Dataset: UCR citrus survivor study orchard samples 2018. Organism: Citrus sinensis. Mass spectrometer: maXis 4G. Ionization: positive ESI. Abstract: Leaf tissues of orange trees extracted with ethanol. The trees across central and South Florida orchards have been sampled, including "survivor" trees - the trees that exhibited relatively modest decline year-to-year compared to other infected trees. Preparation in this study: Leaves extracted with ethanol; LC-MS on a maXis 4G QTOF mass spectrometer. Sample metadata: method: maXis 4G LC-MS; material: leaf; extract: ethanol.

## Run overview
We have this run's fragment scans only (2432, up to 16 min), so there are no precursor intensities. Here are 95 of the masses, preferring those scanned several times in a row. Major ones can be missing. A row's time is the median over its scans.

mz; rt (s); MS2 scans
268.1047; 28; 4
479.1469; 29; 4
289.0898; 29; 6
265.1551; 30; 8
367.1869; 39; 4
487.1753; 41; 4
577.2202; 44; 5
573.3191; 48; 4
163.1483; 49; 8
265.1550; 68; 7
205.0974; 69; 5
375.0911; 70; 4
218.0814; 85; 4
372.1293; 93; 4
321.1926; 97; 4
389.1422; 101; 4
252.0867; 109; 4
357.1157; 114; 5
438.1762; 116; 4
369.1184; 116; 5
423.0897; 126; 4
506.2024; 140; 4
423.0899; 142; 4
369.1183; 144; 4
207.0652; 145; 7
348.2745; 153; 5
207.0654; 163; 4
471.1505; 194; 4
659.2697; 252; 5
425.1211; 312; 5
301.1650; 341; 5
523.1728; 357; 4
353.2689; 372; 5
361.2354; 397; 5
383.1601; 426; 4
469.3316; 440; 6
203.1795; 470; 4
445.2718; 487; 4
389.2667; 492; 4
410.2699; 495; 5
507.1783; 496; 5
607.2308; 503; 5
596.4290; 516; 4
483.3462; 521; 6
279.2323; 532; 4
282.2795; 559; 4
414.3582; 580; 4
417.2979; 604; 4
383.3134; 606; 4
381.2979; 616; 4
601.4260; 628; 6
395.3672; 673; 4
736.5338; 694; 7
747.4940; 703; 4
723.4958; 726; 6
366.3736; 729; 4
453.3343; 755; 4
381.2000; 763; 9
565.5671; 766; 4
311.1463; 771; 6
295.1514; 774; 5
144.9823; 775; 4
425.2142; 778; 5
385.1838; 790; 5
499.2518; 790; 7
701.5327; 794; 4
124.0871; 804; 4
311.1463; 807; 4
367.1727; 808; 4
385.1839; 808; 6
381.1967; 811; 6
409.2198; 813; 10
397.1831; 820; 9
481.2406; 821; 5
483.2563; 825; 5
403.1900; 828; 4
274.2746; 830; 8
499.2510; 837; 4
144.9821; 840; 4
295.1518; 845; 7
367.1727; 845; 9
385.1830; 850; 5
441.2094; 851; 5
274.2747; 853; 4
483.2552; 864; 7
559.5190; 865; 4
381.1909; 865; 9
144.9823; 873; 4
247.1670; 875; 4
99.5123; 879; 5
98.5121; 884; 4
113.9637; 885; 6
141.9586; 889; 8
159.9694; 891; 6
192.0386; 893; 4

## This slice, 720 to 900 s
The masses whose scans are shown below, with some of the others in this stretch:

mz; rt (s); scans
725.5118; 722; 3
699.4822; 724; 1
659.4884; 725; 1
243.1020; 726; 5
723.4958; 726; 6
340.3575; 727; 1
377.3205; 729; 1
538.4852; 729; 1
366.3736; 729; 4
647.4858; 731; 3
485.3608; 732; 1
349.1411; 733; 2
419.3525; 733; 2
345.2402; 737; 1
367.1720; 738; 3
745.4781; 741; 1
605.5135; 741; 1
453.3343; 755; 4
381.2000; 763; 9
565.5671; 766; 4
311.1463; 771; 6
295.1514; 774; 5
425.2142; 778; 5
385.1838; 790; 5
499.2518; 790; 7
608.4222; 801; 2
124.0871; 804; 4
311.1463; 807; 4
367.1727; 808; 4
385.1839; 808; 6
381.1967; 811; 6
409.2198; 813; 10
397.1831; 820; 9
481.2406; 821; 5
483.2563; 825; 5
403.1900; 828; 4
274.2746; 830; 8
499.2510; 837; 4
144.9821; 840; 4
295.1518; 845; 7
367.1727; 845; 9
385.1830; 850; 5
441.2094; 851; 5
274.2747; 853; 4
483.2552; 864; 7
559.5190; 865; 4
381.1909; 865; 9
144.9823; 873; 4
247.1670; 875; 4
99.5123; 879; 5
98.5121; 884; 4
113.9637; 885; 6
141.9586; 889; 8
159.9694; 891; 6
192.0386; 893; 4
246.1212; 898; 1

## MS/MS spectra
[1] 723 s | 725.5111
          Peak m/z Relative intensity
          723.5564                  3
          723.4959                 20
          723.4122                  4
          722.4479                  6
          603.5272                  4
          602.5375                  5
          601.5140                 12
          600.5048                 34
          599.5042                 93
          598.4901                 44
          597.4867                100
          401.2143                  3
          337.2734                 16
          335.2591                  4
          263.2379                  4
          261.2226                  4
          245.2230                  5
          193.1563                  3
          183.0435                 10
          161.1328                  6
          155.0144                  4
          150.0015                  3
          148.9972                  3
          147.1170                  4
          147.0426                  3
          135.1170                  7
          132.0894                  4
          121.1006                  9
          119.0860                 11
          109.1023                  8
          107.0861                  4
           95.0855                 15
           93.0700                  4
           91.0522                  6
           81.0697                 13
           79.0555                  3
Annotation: C41H74O8P+; most likely C41H73O8P as [M+H]+. No structure assigned.
Annotated peaks:
599.5042 C39H67O4+
337.2734 C21H37O3+
335.2591 C21H35O3+
183.0435 C12H7O2+
161.1328 C12H17+
135.1170 C10H15+
121.1006 C9H13+
119.0860 C9H11+
107.0861 C8H11+
95.0855 C7H11+
81.0697 C6H9+

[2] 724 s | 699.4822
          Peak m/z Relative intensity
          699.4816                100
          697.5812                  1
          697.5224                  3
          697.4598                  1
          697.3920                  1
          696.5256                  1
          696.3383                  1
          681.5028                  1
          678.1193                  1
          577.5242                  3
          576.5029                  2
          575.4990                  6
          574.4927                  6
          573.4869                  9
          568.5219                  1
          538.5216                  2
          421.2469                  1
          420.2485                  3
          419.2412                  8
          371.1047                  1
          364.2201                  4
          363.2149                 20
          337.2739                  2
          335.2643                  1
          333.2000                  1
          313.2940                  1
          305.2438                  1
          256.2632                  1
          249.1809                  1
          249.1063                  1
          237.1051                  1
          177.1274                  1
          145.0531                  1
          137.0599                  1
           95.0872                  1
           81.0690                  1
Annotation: Best ion formula, uncertain: C40H68NaO8+. A better scan would help confirm this.
Annotated peaks:
699.4816 precursor
420.2485 C22H37NaO6+•
363.2149 C19H32NaO5+
337.2739 C21H37O3+
177.1274 C12H17O+
137.0599 C8H9O2+
81.0690 C6H9+

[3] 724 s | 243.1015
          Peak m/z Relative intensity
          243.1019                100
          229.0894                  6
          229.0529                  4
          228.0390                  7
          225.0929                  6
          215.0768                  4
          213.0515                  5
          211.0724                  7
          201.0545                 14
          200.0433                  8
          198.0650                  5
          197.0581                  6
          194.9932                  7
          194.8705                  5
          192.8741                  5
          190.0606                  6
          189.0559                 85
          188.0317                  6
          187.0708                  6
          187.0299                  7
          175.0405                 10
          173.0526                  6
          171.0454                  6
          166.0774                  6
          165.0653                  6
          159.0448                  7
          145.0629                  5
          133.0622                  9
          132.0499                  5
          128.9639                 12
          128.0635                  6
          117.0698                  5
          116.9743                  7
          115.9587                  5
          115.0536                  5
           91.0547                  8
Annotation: Ion formula C15H15O3+; adduct and structure open.

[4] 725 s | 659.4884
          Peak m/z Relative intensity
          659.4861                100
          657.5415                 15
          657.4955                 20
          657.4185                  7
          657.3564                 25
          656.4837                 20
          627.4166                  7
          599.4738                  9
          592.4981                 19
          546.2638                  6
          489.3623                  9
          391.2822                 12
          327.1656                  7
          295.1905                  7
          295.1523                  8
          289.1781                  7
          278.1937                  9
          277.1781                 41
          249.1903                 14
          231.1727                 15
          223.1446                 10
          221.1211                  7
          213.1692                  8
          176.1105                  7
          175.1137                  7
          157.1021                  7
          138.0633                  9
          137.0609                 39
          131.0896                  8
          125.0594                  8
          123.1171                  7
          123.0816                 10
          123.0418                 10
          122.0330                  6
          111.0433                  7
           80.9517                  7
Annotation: Best ion formula, uncertain: C40H67O7+. A better scan would help confirm this.

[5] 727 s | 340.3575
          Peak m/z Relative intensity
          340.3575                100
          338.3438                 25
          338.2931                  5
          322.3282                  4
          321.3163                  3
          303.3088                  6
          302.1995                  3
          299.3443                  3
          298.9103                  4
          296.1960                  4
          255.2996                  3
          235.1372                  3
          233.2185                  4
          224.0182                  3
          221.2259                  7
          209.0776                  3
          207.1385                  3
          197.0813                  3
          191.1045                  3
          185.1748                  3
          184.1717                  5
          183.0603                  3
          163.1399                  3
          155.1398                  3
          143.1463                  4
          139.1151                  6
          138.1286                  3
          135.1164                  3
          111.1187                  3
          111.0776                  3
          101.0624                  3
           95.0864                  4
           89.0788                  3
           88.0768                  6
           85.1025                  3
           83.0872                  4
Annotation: Ion formula C22H46NO+; adduct and structure open. A better scan would help confirm this.

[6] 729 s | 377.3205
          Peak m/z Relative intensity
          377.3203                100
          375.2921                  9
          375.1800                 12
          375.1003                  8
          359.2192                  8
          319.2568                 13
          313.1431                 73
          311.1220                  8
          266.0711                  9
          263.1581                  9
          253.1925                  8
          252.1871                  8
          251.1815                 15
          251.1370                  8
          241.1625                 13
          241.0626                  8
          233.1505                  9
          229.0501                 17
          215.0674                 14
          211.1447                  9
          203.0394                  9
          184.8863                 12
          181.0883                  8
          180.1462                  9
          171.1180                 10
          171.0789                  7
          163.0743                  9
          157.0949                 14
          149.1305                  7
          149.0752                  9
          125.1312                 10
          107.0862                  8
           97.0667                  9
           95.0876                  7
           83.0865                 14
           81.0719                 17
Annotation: Best ion formula, uncertain: C28H41+. A better scan would help confirm this.

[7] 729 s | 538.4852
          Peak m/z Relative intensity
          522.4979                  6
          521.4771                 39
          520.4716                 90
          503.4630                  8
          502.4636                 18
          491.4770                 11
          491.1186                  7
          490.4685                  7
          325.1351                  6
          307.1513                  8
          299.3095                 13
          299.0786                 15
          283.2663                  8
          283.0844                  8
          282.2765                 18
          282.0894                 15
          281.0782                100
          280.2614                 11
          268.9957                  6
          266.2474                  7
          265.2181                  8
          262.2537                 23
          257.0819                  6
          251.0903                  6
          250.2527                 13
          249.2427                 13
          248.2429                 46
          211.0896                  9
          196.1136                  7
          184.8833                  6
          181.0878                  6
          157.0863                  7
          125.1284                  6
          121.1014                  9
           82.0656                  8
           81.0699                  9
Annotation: Ion formula C33H64NO4+; adduct and structure open. A better scan would help confirm this.

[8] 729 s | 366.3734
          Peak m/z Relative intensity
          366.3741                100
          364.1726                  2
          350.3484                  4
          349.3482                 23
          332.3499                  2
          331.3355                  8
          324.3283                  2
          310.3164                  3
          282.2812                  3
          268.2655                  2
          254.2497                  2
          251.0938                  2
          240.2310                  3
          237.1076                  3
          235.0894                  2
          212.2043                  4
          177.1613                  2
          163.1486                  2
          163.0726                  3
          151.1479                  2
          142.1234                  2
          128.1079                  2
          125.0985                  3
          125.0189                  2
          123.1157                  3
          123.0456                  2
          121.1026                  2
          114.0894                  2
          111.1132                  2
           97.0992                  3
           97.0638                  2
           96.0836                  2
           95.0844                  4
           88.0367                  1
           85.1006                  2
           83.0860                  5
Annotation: Ion formula C24H48NO+; adduct and structure open.

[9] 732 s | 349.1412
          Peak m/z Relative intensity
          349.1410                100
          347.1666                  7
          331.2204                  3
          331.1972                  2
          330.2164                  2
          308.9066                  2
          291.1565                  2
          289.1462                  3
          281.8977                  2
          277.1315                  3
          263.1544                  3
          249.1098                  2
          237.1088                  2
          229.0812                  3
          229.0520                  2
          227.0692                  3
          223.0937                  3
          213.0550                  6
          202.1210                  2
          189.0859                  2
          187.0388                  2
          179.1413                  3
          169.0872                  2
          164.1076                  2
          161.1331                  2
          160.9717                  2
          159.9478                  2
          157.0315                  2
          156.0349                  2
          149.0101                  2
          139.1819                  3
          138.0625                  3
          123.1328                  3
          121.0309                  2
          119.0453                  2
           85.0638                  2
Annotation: Best ion formula, uncertain: C20H22NaO4+.

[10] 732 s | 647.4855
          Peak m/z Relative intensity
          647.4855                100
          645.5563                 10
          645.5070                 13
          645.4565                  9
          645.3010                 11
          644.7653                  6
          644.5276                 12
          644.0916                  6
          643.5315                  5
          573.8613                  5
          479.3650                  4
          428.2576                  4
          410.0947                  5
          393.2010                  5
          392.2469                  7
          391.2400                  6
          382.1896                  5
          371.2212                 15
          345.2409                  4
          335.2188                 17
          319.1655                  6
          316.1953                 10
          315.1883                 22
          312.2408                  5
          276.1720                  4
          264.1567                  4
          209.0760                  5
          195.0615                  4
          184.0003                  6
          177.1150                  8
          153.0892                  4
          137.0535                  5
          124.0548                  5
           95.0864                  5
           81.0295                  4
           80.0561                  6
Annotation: Best ion formula, uncertain: C37H68NaO7+. A better scan would help confirm this.

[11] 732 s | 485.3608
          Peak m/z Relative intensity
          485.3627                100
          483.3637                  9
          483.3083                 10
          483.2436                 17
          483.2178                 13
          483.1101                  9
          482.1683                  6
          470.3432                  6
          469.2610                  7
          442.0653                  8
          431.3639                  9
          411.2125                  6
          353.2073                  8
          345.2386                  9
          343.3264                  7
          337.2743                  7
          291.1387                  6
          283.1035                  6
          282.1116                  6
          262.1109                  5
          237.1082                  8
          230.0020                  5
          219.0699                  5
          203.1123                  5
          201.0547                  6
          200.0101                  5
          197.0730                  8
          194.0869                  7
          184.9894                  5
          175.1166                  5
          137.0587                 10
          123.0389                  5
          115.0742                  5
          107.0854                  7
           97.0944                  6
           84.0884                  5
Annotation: Ion formula C29H50NaO4+; adduct and structure open. This ion alone may not settle the call.

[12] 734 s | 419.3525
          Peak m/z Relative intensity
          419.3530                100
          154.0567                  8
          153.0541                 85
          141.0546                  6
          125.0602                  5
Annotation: C27H47O3+; most likely C27H46O3 as [M+H]+. No structure assigned.
Annotated peaks:
419.3530 precursor
153.0541 C8H9O3+
141.0546 C7H9O3+
125.0602 C7H9O2+
Structure candidates for C27H46O3 [M+H]+, most likely first:
CCCCCCCCCCCCCCCCCCCCC1=CC(=O)C=C(OC)C1=O (in silico), p=0.08
COc1c(O)cc(O)cc1CCC(C)CCCC(C)CCCC(C)CCC=C(C)C, p=0.04
other, p=0.88

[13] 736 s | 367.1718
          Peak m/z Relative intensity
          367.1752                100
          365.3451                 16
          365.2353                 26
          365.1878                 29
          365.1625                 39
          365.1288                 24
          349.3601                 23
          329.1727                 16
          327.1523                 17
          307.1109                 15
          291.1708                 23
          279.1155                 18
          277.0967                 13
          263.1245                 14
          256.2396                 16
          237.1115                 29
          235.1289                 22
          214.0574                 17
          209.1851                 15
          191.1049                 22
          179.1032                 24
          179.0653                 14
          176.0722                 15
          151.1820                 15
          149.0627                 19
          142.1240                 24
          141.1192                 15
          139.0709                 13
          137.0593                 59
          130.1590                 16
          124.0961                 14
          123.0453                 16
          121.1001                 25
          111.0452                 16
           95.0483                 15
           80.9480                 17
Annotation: Neutral losses: C5H8O4 to 235.1289. Fragments with one fitting formula: 130.1590 C8H20N+. Formula: undetermined. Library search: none.

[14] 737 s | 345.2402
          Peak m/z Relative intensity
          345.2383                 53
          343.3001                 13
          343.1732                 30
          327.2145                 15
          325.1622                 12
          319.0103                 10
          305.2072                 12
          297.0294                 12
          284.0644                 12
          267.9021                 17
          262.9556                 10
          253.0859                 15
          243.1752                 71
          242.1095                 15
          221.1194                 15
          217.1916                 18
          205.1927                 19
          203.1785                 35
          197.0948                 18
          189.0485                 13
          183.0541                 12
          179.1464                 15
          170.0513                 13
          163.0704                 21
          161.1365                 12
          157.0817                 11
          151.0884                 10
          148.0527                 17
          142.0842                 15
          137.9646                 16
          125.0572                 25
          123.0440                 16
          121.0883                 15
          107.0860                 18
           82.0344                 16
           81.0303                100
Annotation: Best ion formula, uncertain: C20H34NaO3+.

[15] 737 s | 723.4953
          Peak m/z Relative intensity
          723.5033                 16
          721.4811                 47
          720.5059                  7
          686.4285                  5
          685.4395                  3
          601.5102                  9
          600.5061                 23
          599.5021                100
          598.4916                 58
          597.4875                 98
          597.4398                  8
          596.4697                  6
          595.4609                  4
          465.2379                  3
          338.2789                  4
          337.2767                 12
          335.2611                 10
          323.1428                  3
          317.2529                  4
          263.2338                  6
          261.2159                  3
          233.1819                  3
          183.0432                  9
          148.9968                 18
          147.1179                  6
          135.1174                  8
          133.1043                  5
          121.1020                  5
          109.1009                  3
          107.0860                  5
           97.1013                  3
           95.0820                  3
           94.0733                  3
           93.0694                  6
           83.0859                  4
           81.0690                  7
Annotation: C41H72O8P+; most likely C41H71O8P as [M+H]+. No structure assigned.
Annotated peaks:
723.5033 precursor
599.5021 C39H67O4+
597.4875 C39H65O4+
183.0432 C12H7O2+
135.1174 C10H15+
121.1020 C9H13+
107.0860 C8H11+
93.0694 C7H9+
81.0690 C6H9+

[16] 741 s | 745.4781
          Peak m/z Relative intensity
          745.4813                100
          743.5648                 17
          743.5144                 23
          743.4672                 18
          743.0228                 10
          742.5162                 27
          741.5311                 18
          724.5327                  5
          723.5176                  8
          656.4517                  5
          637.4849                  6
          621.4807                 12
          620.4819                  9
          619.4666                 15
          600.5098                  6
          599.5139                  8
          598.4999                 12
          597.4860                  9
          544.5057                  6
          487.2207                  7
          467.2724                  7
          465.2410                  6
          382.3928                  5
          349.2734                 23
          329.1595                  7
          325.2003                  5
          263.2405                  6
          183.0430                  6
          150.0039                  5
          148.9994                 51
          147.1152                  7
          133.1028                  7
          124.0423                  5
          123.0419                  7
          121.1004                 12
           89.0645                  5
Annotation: Best ion formula, uncertain: C41H71NaO8P+.

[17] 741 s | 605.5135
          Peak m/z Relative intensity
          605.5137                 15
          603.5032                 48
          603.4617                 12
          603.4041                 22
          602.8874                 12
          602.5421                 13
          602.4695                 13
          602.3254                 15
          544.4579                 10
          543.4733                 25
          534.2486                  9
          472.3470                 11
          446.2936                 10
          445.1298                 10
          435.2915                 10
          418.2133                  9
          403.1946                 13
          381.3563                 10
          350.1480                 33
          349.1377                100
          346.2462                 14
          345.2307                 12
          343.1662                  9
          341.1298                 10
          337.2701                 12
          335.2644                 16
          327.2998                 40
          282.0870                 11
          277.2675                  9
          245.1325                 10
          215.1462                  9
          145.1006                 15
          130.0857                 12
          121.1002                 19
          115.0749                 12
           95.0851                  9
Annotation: Ion formula C38H69O5+; adduct and structure open. A better scan would help confirm this. Much of the strong signal is not assigned to this ion.

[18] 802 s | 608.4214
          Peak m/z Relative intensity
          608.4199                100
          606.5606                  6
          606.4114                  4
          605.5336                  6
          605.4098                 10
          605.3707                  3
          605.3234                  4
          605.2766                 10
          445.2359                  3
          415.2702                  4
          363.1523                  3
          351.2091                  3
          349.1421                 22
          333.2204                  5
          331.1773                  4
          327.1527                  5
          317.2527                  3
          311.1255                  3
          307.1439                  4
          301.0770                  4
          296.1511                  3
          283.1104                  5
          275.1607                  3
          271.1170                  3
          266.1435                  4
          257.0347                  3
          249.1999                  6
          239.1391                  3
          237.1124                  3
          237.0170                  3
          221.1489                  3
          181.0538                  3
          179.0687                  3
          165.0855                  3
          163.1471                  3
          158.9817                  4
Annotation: Formula: undetermined. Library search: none.

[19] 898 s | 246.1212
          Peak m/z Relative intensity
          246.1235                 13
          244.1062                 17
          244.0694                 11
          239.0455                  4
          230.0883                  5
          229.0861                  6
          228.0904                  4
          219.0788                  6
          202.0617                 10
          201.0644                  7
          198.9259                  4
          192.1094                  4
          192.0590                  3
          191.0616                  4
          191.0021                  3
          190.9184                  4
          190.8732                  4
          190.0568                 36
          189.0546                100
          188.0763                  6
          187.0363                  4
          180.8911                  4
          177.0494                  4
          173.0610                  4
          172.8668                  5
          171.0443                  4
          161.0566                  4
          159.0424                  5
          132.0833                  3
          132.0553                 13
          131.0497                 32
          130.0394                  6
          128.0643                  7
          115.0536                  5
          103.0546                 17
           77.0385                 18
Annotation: Best ion formula, uncertain: C15H17O3+. The selected precursor is its M+1 isotope peak.

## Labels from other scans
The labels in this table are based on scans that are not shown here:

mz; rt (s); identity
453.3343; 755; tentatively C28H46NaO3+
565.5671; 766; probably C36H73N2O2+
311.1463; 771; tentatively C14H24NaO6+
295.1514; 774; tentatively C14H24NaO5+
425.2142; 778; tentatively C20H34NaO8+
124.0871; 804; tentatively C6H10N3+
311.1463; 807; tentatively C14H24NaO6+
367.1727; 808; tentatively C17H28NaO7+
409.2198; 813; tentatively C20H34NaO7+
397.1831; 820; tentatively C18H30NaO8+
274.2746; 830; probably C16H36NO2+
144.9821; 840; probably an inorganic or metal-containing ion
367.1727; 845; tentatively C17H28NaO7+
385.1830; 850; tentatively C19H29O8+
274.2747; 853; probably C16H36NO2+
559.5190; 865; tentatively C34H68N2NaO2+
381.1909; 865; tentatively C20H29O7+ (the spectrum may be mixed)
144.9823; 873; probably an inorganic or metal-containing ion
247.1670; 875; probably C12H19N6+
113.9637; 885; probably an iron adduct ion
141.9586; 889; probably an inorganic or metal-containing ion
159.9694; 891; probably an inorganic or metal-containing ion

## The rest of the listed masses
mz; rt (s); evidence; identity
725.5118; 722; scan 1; probably C41H73O8P [M+H]+
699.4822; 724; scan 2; tentatively C40H68NaO8+
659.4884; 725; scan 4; tentatively C40H67O7+
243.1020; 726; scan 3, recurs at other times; probably C15H15O3+ (perhaps background, or a peak's tail)
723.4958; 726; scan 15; probably C41H71O8P [M+H]+
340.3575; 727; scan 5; probably C22H46NO+
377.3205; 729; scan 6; tentatively C28H41+
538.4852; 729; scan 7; probably C33H64NO4+
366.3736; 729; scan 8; probably C24H48NO+
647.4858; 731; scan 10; tentatively C37H68NaO7+
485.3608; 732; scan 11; probably C29H50NaO4+
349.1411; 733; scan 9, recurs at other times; tentatively C20H22NaO4+ (perhaps background, or a peak's tail)
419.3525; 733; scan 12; probably C27H46O3 [M+H]+
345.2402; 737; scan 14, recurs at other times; tentatively C20H34NaO3+ (perhaps background, or a peak's tail)
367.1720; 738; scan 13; unknown
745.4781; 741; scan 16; tentatively C41H71NaO8P+
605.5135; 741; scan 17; probably C38H69O5+ (the spectrum may be mixed)
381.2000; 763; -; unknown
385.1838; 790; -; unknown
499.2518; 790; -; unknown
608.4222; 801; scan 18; unknown
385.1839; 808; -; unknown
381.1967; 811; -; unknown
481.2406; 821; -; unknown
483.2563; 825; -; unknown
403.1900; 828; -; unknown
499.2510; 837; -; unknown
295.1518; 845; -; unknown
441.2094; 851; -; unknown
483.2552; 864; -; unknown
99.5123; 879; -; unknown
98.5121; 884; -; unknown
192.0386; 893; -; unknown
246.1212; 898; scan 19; perhaps an isotope peak of C15H17O3+